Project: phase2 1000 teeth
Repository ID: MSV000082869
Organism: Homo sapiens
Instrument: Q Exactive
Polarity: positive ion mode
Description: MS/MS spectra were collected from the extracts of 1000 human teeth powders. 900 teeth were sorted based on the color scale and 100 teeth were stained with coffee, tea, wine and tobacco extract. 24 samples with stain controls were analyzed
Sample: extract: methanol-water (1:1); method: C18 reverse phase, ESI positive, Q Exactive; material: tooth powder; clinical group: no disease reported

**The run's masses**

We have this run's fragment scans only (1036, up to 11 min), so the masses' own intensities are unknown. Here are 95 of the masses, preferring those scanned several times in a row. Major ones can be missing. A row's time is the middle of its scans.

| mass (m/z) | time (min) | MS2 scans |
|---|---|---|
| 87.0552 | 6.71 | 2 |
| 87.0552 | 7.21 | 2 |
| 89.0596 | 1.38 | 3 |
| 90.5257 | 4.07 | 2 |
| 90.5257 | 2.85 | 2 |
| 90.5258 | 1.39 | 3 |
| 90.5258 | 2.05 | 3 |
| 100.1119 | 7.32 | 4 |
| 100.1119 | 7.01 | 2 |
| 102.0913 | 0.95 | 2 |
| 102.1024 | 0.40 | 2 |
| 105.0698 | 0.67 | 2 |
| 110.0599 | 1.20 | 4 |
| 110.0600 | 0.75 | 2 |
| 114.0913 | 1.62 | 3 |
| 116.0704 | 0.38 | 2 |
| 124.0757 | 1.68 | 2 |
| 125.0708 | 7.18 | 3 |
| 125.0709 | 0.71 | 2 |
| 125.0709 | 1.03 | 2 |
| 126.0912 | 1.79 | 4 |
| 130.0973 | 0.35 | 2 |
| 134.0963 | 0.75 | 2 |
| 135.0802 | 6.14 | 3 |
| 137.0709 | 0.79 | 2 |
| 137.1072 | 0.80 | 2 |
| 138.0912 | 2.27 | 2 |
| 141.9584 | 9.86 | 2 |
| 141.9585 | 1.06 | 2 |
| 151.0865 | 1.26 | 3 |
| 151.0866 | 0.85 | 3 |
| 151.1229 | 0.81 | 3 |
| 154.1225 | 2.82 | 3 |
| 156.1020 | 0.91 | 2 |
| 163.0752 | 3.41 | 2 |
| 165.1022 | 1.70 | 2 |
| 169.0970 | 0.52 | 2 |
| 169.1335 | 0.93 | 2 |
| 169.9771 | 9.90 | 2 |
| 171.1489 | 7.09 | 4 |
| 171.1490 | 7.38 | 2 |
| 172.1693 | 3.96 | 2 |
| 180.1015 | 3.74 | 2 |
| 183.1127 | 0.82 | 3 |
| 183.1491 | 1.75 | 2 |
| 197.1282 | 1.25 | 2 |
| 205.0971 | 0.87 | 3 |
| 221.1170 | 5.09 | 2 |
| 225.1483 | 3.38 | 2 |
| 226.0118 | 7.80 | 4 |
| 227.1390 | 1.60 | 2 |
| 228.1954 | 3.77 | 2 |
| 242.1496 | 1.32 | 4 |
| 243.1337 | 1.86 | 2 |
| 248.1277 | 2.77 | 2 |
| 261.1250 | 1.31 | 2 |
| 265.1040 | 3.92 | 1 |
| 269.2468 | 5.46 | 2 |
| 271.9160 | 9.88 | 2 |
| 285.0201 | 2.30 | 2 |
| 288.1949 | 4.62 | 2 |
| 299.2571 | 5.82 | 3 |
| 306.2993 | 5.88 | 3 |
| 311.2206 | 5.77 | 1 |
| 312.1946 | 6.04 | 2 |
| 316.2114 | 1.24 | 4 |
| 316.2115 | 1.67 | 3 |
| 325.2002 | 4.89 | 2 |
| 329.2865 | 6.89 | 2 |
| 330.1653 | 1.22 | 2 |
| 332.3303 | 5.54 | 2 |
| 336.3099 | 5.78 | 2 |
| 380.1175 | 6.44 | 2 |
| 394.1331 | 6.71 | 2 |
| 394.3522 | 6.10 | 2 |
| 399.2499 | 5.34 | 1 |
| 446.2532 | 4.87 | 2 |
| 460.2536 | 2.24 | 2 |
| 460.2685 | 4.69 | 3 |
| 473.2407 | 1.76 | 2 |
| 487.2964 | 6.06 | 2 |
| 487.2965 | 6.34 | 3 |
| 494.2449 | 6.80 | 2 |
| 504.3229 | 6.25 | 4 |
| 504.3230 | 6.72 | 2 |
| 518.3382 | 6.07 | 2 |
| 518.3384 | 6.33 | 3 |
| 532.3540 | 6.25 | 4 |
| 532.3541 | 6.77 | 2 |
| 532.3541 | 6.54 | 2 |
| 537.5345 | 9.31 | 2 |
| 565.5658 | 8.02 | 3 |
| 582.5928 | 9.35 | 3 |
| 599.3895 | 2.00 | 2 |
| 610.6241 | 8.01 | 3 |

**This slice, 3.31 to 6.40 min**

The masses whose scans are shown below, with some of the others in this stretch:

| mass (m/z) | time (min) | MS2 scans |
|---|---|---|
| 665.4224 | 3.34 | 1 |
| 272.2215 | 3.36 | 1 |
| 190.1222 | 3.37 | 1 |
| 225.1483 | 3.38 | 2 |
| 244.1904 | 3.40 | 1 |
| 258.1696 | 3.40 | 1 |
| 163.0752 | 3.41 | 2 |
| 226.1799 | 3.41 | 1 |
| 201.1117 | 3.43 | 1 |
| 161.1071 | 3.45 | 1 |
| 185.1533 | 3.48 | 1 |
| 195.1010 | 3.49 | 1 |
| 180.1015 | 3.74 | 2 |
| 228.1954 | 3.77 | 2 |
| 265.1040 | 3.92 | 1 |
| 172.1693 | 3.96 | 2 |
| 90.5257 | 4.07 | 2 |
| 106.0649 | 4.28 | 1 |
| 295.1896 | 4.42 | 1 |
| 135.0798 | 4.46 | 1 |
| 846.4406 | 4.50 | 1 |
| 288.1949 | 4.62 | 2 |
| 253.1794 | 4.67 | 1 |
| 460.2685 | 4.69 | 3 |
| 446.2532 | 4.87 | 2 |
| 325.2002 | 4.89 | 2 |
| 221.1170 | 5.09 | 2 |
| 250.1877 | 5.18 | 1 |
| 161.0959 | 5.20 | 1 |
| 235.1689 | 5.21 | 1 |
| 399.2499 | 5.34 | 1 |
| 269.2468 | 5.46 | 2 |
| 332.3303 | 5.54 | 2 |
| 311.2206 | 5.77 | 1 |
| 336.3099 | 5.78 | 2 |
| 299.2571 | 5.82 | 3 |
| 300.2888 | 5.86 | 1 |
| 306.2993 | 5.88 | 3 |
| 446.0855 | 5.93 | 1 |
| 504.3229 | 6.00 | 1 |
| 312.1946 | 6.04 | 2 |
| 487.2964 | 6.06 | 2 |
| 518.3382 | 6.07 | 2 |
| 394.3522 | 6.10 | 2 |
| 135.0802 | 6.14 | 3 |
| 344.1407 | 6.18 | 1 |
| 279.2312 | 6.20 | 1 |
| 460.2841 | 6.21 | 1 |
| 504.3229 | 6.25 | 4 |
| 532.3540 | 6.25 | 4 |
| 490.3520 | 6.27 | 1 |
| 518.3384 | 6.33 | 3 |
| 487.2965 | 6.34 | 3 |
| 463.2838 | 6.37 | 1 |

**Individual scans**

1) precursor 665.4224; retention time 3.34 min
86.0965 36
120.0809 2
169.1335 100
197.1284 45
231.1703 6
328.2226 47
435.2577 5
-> Likely formula C33H56N6O8 ([M+H]+, ion C33H57N6O8+). Estimated probability 0.98. Class: Polypeptides.
Assigned peaks: m/z 86.0965 C5H12N+ | m/z 169.1335 C9H17N2O+ | m/z 197.1284 C10H17N2O2+ | m/z 231.1703 C11H23N2O3+ | m/z 328.2226 C16H30N3O4+

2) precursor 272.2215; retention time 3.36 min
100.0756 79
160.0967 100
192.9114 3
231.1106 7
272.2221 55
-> Likely formula C15H29NO3 ([M+H]+, ion C15H30NO3+). Estimated probability 0.96.
Assigned peaks: m/z 100.0756 C5H10NO+ (loss of C10H20O2) | m/z 160.0967 C7H14NO3+ (loss of C8H16) | m/z 272.2221 C15H30NO3+ precursor

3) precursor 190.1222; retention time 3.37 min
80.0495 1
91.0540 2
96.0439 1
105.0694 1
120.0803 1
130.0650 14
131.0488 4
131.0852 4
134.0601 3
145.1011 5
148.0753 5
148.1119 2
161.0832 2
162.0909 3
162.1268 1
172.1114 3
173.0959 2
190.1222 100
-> Likely formula C12H15NO ([M+H]+, ion C12H16NO+). Estimated probability 0.82.
Assigned peaks: m/z 80.0495 C5H6N+ (loss of C7H10O) | m/z 91.0540 C7H7+ (loss of C5H9NO) | m/z 96.0439 C5H6NO+ (loss of C7H10) | m/z 105.0694 C8H9+ (loss of C4H7NO) | m/z 120.0803 C8H10N+ (loss of C4H6O) | m/z 130.0650 C9H8N+ (loss of C3H8O) | m/z 131.0488 C9H7O+ (loss of C3H9N) | m/z 131.0852 C10H11+ (loss of C2H5NO) | m/z 134.0601 C8H8NO+ (loss of C4H8) | m/z 145.1011 C11H13+ (loss of CH3NO) | m/z 148.0753 C9H10NO+ (loss of C3H6) | m/z 148.1119 C10H14N+ (loss of C2H2O) | m/z 161.0832 C10H11NO+• | m/z 162.0909 C10H12NO+ (loss of C2H4) | m/z 162.1268 C11H16N+ (loss of CO) | m/z 172.1114 C12H14N+ (loss of H2O) | m/z 173.0959 C12H13O+ (loss of NH3) | m/z 190.1222 C12H16NO+ precursor

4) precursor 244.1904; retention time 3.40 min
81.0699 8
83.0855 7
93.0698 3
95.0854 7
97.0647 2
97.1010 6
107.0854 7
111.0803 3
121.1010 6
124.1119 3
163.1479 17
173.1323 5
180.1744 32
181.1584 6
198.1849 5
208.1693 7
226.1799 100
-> Likely formula C13H25NO3 ([M+H]+, ion C13H26NO3+). Estimated probability 0.99.
Assigned peaks: m/z 81.0699 C6H9+ (loss of C7H17NO3) | m/z 83.0855 C6H11+ (loss of C7H15NO3) | m/z 95.0854 C7H11+ (loss of C6H15NO3) | m/z 97.1010 C7H13+ (loss of C6H13NO3) | m/z 107.0854 C8H11+ | m/z 121.1010 C9H13+ | m/z 163.1479 C12H19+ | m/z 173.1323 C13H17+ | m/z 180.1744 C12H22N+ (loss of CH2O2 + H2O) | m/z 181.1584 C12H21O+ (loss of CH5NO2) | m/z 198.1849 C12H24NO+ (loss of CH2O2) | m/z 208.1693 C13H22NO+ (loss of 2 H2O) | m/z 226.1799 C13H24NO2+ (loss of H2O)
Possible structures for C13H25NO3 [M+H]+ (probability): 13-amino-13-oxotridecanoic acid, NC(=O)CCCCCCCCCCCC(=O)O (in silico) 0.21 | other 0.79

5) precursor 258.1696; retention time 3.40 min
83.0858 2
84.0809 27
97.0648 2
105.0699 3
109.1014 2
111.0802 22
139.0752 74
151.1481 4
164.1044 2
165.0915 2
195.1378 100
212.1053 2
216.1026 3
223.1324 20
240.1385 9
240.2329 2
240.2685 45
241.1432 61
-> Ion formula C13H24NO4+; adduct and structure open. Estimated probability 1.00.
Assigned peaks: m/z 111.0802 C7H11O+ (loss of C6H13NO3) | m/z 139.0752 C8H11O2+ (loss of C5H13NO2) | m/z 151.1481 C11H19+ (loss of C2H5NO4) | m/z 195.1378 C12H19O2+ (loss of CH5NO2) | m/z 223.1324 C13H19O3+ (loss of H2O + NH3) | m/z 241.1432 C13H21O4+ (loss of NH3)

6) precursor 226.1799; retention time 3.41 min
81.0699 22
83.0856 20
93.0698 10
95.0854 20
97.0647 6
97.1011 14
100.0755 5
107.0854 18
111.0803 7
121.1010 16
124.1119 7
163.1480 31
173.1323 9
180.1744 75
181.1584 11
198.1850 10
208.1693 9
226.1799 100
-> Comes out with scan 4, and the two masses fit one molecule, C13H25NO3, as [M+H]+ there and [M+H-H2O]+ here. The ion is then C13H24NO2+.
Assigned peaks: m/z 81.0699 C6H9+ (loss of C7H15NO2) | m/z 83.0856 C6H11+ (loss of C7H13NO2) | m/z 93.0698 C7H9+ (loss of C6H15NO2) | m/z 95.0854 C7H11+ (loss of C6H13NO2) | m/z 97.0647 C6H9O+ (loss of C7H15NO) | m/z 97.1011 C7H13+ (loss of C6H11NO2) | m/z 100.0755 C5H10NO+ (loss of C8H14O) | m/z 107.0854 C8H11+ (loss of C5H13NO2) | m/z 111.0803 C7H11O+ (loss of C6H13NO) | m/z 121.1010 C9H13+ (loss of C4H11NO2) | m/z 124.1119 C8H14N+ (loss of C5H10O2) | m/z 163.1480 C12H19+ (loss of CH5NO2) | m/z 173.1323 C13H17+ (loss of 2 H2O + NH3) | m/z 180.1744 C12H22N+ (loss of CH2O2) | m/z 181.1584 C12H21O+ (loss of CH3NO) | m/z 208.1693 C13H22NO+ (loss of H2O) | m/z 226.1799 C13H24NO2+ precursor

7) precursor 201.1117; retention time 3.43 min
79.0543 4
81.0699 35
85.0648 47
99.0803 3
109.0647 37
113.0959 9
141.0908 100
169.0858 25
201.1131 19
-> Ion formula C10H17O4+; adduct and structure open. Estimated probability 1.00.
Assigned peaks: m/z 79.0543 C6H7+ (loss of C4H10O4) | m/z 81.0699 C6H9+ (loss of C4H8O4) | m/z 85.0648 C5H9O+ (loss of C5H8O3) | m/z 109.0647 C7H9O+ (loss of C3H8O3) | m/z 113.0959 C7H13O+ (loss of C3H4O3) | m/z 141.0908 C8H13O2+ (loss of C2H4O2) | m/z 169.0858 C9H13O3+ (loss of CH4O) | m/z 201.1131 C10H17O4+ precursor

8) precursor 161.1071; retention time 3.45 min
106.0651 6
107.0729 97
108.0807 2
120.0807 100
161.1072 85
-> Ion formula C10H13N2+; adduct and structure open. Estimated probability 1.00. Class: Organonitrogen compounds.
Assigned peaks: m/z 106.0651 C7H8N+ (loss of C3H5N) | m/z 107.0729 C7H9N+• | m/z 120.0807 C8H10N+ (loss of C2H3N) | m/z 161.1072 C10H13N2+ precursor

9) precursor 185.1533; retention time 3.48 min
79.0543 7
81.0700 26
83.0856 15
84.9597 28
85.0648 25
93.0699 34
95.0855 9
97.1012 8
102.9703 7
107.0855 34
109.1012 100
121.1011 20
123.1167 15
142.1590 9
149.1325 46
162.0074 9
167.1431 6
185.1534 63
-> Likely formula C11H20O2 ([M+H]+, ion C11H21O2+). Estimated probability 0.91.
Assigned peaks: m/z 79.0543 C6H7+ | m/z 81.0700 C6H9+ (loss of C5H12O2) | m/z 83.0856 C6H11+ (loss of C5H10O2) | m/z 85.0648 C5H9O+ (loss of C6H12O) | m/z 93.0699 C7H9+ | m/z 95.0855 C7H11+ (loss of C4H10O2) | m/z 97.1012 C7H13+ (loss of C4H8O2) | m/z 107.0855 C8H11+ | m/z 109.1012 C8H13+ (loss of C3H8O2) | m/z 121.1011 C9H13+ | m/z 123.1167 C9H15+ (loss of C2H6O2) | m/z 149.1325 C11H17+ (loss of 2 H2O) | m/z 167.1431 C11H19O+ (loss of H2O) | m/z 185.1534 C11H21O2+ precursor

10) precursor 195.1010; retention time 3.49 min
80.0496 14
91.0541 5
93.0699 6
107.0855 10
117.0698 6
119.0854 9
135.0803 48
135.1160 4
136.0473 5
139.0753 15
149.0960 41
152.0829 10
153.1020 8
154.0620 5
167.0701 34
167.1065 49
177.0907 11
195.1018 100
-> Likely formula C11H14O3 ([M+H]+, ion C11H15O3+). Estimated probability 0.85.
Assigned peaks: m/z 91.0541 C7H7+ (loss of C4H8O3) | m/z 93.0699 C7H9+ (loss of C4H6O3) | m/z 107.0855 C8H11+ (loss of C3H4O3) | m/z 117.0698 C9H9+ (loss of C2H6O3) | m/z 119.0854 C9H11+ (loss of C2H4O3) | m/z 135.0803 C9H11O+ (loss of C2H4O2) | m/z 139.0753 C8H11O2+ (loss of C3H4O) | m/z 149.0960 C10H13O+ (loss of CH2O2) | m/z 152.0829 C9H12O2+• | m/z 167.0701 C9H11O3+ (loss of C2H4) | m/z 167.1065 C10H15O2+ (loss of CO) | m/z 177.0907 C11H13O2+ (loss of H2O) | m/z 195.1018 C11H15O3+ precursor

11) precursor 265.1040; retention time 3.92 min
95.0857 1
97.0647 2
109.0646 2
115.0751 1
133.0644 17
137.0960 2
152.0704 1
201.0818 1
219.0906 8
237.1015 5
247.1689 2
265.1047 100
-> Ion formula C12H18NaO5+; adduct and structure open. This ion alone may not settle the call. Estimated probability 0.91.
Assigned peaks: m/z 95.0857 C7H11+ (loss of C5H7NaO5) | m/z 97.0647 C6H9O+ (loss of C6H9NaO4) | m/z 109.0646 C7H9O+ (loss of C5H9NaO4) | m/z 115.0751 C6H11O2+ (loss of C6H7NaO3) | m/z 133.0644 C9H9O+ | m/z 137.0960 C9H13O+ (loss of C3H5NaO4) | m/z 265.1047 C12H18NaO5+ precursor

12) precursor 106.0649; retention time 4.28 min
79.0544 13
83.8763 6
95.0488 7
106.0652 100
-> Ion formula C7H8N+; adduct and structure open. Estimated probability 0.98.
Assigned peaks: m/z 79.0544 C6H7+ (loss of HCN) | m/z 106.0652 C7H8N+ precursor

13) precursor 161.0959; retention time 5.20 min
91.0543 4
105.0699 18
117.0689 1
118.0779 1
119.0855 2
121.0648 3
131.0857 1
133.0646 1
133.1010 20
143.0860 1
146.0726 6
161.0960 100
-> Ion formula C11H13O+; adduct and structure open. Estimated probability 1.00.
Assigned peaks: m/z 91.0543 C7H7+ (loss of C4H6O) | m/z 105.0699 C8H9+ (loss of C3H4O) | m/z 117.0689 C9H9+ (loss of C2H4O) | m/z 119.0855 C9H11+ (loss of C2H2O) | m/z 121.0648 C8H9O+ (loss of C3H4) | m/z 131.0857 C10H11+ (loss of CH2O) | m/z 133.0646 C9H9O+ (loss of C2H4) | m/z 133.1010 C10H13+ (loss of CO) | m/z 143.0860 C11H11+ (loss of H2O) | m/z 146.0726 C10H10O+• | m/z 161.0960 C11H13O+ precursor

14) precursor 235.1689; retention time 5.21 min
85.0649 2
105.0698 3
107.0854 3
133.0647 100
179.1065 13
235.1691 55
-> Ion formula C15H23O2+; adduct and structure open. Estimated probability 1.00.
Assigned peaks: m/z 133.0647 C9H9O+ (loss of C6H14O) | m/z 179.1065 C11H15O2+ (loss of C4H8) | m/z 235.1691 C15H23O2+ precursor

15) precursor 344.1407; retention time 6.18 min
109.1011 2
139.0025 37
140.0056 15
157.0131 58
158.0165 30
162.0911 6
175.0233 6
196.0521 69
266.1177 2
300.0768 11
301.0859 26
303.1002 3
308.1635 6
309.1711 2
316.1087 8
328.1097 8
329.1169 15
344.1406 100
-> Tentative composition C20H23ClNO2+. This ion alone may not settle the call.

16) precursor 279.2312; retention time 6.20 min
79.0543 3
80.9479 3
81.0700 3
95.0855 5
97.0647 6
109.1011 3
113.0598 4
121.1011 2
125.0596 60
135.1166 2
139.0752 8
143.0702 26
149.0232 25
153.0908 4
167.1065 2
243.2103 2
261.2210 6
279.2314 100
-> Tentative composition C18H31O2+. Estimated probability 0.79.
Assigned peaks: m/z 79.0543 C6H7+ | m/z 81.0700 C6H9+ (loss of C12H22O2) | m/z 95.0855 C7H11+ (loss of C11H20O2) | m/z 97.0647 C6H9O+ (loss of C12H22O) | m/z 109.1011 C8H13+ (loss of C10H18O2) | m/z 113.0598 C6H9O2+ (loss of C12H22) | m/z 125.0596 C7H9O2+ (loss of C11H22) | m/z 135.1166 C10H15+ (loss of C8H16O2) | m/z 139.0752 C8H11O2+ (loss of C10H20) | m/z 153.0908 C9H13O2+ (loss of C9H18) | m/z 243.2103 C18H27+ (loss of 2 H2O) | m/z 261.2210 C18H29O+ (loss of H2O) | m/z 279.2314 C18H31O2+ precursor

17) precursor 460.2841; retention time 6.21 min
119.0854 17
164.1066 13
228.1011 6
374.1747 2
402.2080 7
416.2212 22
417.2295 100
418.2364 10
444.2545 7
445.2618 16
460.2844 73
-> Tentative formulas, best first: C30H38NO3+, score 0.80. If right, neutral C30H37NO3, [M+H]+. Assuming C30H38NO3+: fragment formulas: 444.2545 C29H34NO3+, 418.2364 C27H32NO3+, 416.2212 C27H30NO3+, 402.2080 C26H28NO3+, 228.1011 C14H14NO2+, 164.1066 C10H14NO+, 119.0854 C9H11+. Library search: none.

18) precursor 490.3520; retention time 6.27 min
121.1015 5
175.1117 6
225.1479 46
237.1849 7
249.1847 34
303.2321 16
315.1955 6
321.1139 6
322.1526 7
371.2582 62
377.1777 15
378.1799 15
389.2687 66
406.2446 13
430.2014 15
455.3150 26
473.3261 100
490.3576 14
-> Level 3: DG 10:2_16:4 | C29H44O5 | [M+NH4]+.
Assigned peaks: m/z 121.1015 C9H13+ | m/z 175.1117 C12H15O+ | m/z 225.1479 C13H21O3+ | m/z 237.1849 C15H25O2+ | m/z 249.1847 C16H25O2+ | m/z 303.2321 C20H31O2+ (loss of C9H17NO3) | m/z 315.1955 C20H27O3+ (loss of C9H21NO2) | m/z 371.2582 C24H35O3+ (loss of C5H13NO2) | m/z 389.2687 C24H37O4+ (loss of C5H11NO) | m/z 455.3150 C29H43O4+ (loss of H2O + NH3) | m/z 473.3261 C29H45O5+ (loss of NH3) | m/z 490.3576 C29H48NO5+ precursor

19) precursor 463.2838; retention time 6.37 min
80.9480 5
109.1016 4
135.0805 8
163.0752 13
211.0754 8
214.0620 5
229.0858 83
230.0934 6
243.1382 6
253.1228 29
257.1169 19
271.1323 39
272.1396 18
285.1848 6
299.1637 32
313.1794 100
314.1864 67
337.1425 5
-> Likely formula C30H38O4 ([M+H]+, ion C30H39O4+). Estimated probability 0.92.
Assigned peaks: m/z 109.1016 C8H13+ | m/z 135.0805 C9H11O+ | m/z 163.0752 C10H11O2+ | m/z 211.0754 C14H11O2+ | m/z 229.0858 C14H13O3+ | m/z 243.1382 C16H19O2+ | m/z 253.1228 C17H17O2+ | m/z 257.1169 C16H17O3+ | m/z 271.1323 C17H19O3+ (loss of C13H20O) | m/z 272.1396 C17H20O3+• | m/z 285.1848 C19H25O2+ (loss of C11H14O2) | m/z 299.1637 C19H23O3+ (loss of C11H16O) | m/z 313.1794 C20H25O3+ (loss of C10H14O) | m/z 314.1864 C20H26O3+• | m/z 337.1425 C21H21O4+ (loss of C9H18)

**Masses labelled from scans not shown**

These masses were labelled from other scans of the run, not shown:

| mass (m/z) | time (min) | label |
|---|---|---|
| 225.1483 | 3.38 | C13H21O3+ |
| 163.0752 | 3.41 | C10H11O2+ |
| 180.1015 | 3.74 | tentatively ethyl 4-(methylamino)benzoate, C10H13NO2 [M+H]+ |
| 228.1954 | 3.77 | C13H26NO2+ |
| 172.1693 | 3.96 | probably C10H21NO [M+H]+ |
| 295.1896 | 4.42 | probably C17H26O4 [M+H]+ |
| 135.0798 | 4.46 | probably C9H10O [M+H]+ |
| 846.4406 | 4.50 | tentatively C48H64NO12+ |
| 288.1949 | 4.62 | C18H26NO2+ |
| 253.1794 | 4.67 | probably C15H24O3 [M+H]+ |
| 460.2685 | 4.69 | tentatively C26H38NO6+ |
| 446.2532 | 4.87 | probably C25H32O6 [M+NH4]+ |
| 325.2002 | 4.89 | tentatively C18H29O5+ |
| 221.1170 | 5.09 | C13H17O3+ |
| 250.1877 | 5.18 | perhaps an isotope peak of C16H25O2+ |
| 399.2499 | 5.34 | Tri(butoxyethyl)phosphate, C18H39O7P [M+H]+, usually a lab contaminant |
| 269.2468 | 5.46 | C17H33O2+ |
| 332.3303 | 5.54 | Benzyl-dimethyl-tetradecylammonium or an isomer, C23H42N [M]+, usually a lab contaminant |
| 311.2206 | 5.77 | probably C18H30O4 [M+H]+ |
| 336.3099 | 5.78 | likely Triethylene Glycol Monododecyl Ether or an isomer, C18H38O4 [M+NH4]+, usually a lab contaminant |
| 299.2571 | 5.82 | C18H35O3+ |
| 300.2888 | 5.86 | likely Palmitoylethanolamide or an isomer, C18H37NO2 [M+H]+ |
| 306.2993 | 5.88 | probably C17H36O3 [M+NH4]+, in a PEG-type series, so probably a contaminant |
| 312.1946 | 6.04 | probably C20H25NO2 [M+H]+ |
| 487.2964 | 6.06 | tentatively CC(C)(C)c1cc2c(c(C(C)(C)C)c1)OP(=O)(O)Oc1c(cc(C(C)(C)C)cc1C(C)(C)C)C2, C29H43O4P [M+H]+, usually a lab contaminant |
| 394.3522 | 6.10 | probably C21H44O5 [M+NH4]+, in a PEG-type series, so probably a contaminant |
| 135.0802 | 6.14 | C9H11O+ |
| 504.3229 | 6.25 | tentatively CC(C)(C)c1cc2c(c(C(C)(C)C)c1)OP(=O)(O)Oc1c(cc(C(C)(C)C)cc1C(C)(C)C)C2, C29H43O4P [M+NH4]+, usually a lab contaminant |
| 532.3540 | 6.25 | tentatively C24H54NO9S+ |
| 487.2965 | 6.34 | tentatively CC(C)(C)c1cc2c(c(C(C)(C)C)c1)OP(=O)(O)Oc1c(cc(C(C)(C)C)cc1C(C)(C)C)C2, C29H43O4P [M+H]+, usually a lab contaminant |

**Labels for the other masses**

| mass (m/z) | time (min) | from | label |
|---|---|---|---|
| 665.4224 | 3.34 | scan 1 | probably C33H56N6O8 [M+H]+ |
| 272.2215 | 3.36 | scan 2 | probably C15H29NO3 [M+H]+ |
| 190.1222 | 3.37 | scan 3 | probably C12H15NO [M+H]+ |
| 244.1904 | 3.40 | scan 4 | probably C13H25NO3 [M+H]+ |
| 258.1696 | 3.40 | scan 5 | C13H24NO4+ |
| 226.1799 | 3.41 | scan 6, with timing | probably [M+H-H2O]+ of the molecule that gives 244.1904 (C13H25NO3) |
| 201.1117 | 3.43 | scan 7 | C10H17O4+ |
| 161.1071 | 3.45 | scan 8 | C10H13N2+ |
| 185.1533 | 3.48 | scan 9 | probably C11H20O2 [M+H]+ |
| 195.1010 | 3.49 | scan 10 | probably C11H14O3 [M+H]+ |
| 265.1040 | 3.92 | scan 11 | probably C12H18NaO5+ |
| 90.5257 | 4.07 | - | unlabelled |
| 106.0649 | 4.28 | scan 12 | C7H8N+ |
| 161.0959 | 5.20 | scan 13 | C11H13O+ |
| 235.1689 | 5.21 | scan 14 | C15H23O2+ |
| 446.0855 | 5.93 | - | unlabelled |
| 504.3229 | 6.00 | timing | probably [M+NH4]+ of the molecule that gives 487.2964 (C29H43O4P), usually a lab contaminant |
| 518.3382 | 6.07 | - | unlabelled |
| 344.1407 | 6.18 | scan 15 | tentatively C20H23ClNO2+ |
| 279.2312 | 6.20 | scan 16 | tentatively C18H31O2+ |
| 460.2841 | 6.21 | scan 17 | unlabelled |
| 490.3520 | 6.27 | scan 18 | DG 10:2_16:4, C29H44O5 [M+NH4]+ |
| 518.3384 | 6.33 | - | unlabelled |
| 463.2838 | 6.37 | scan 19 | probably C30H38O4 [M+H]+ |

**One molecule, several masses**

- At 3.40 min, 2 masses probably come from one molecule, C13H25NO3: 244.1904 [M+H]+ and 226.1799 [M+H-H2O]+.
- At 6.06 min, 2 masses probably come from one molecule, tentatively CC(C)(C)c1cc2c(c(C(C)(C)C)c1)OP(=O)(O)Oc1c(cc(C(C)(C)C)cc1C(C)(C)C)C2 (C29H43O4P), usually a lab contaminant: 487.2964 [M+H]+ and 504.3229 [M+NH4]+.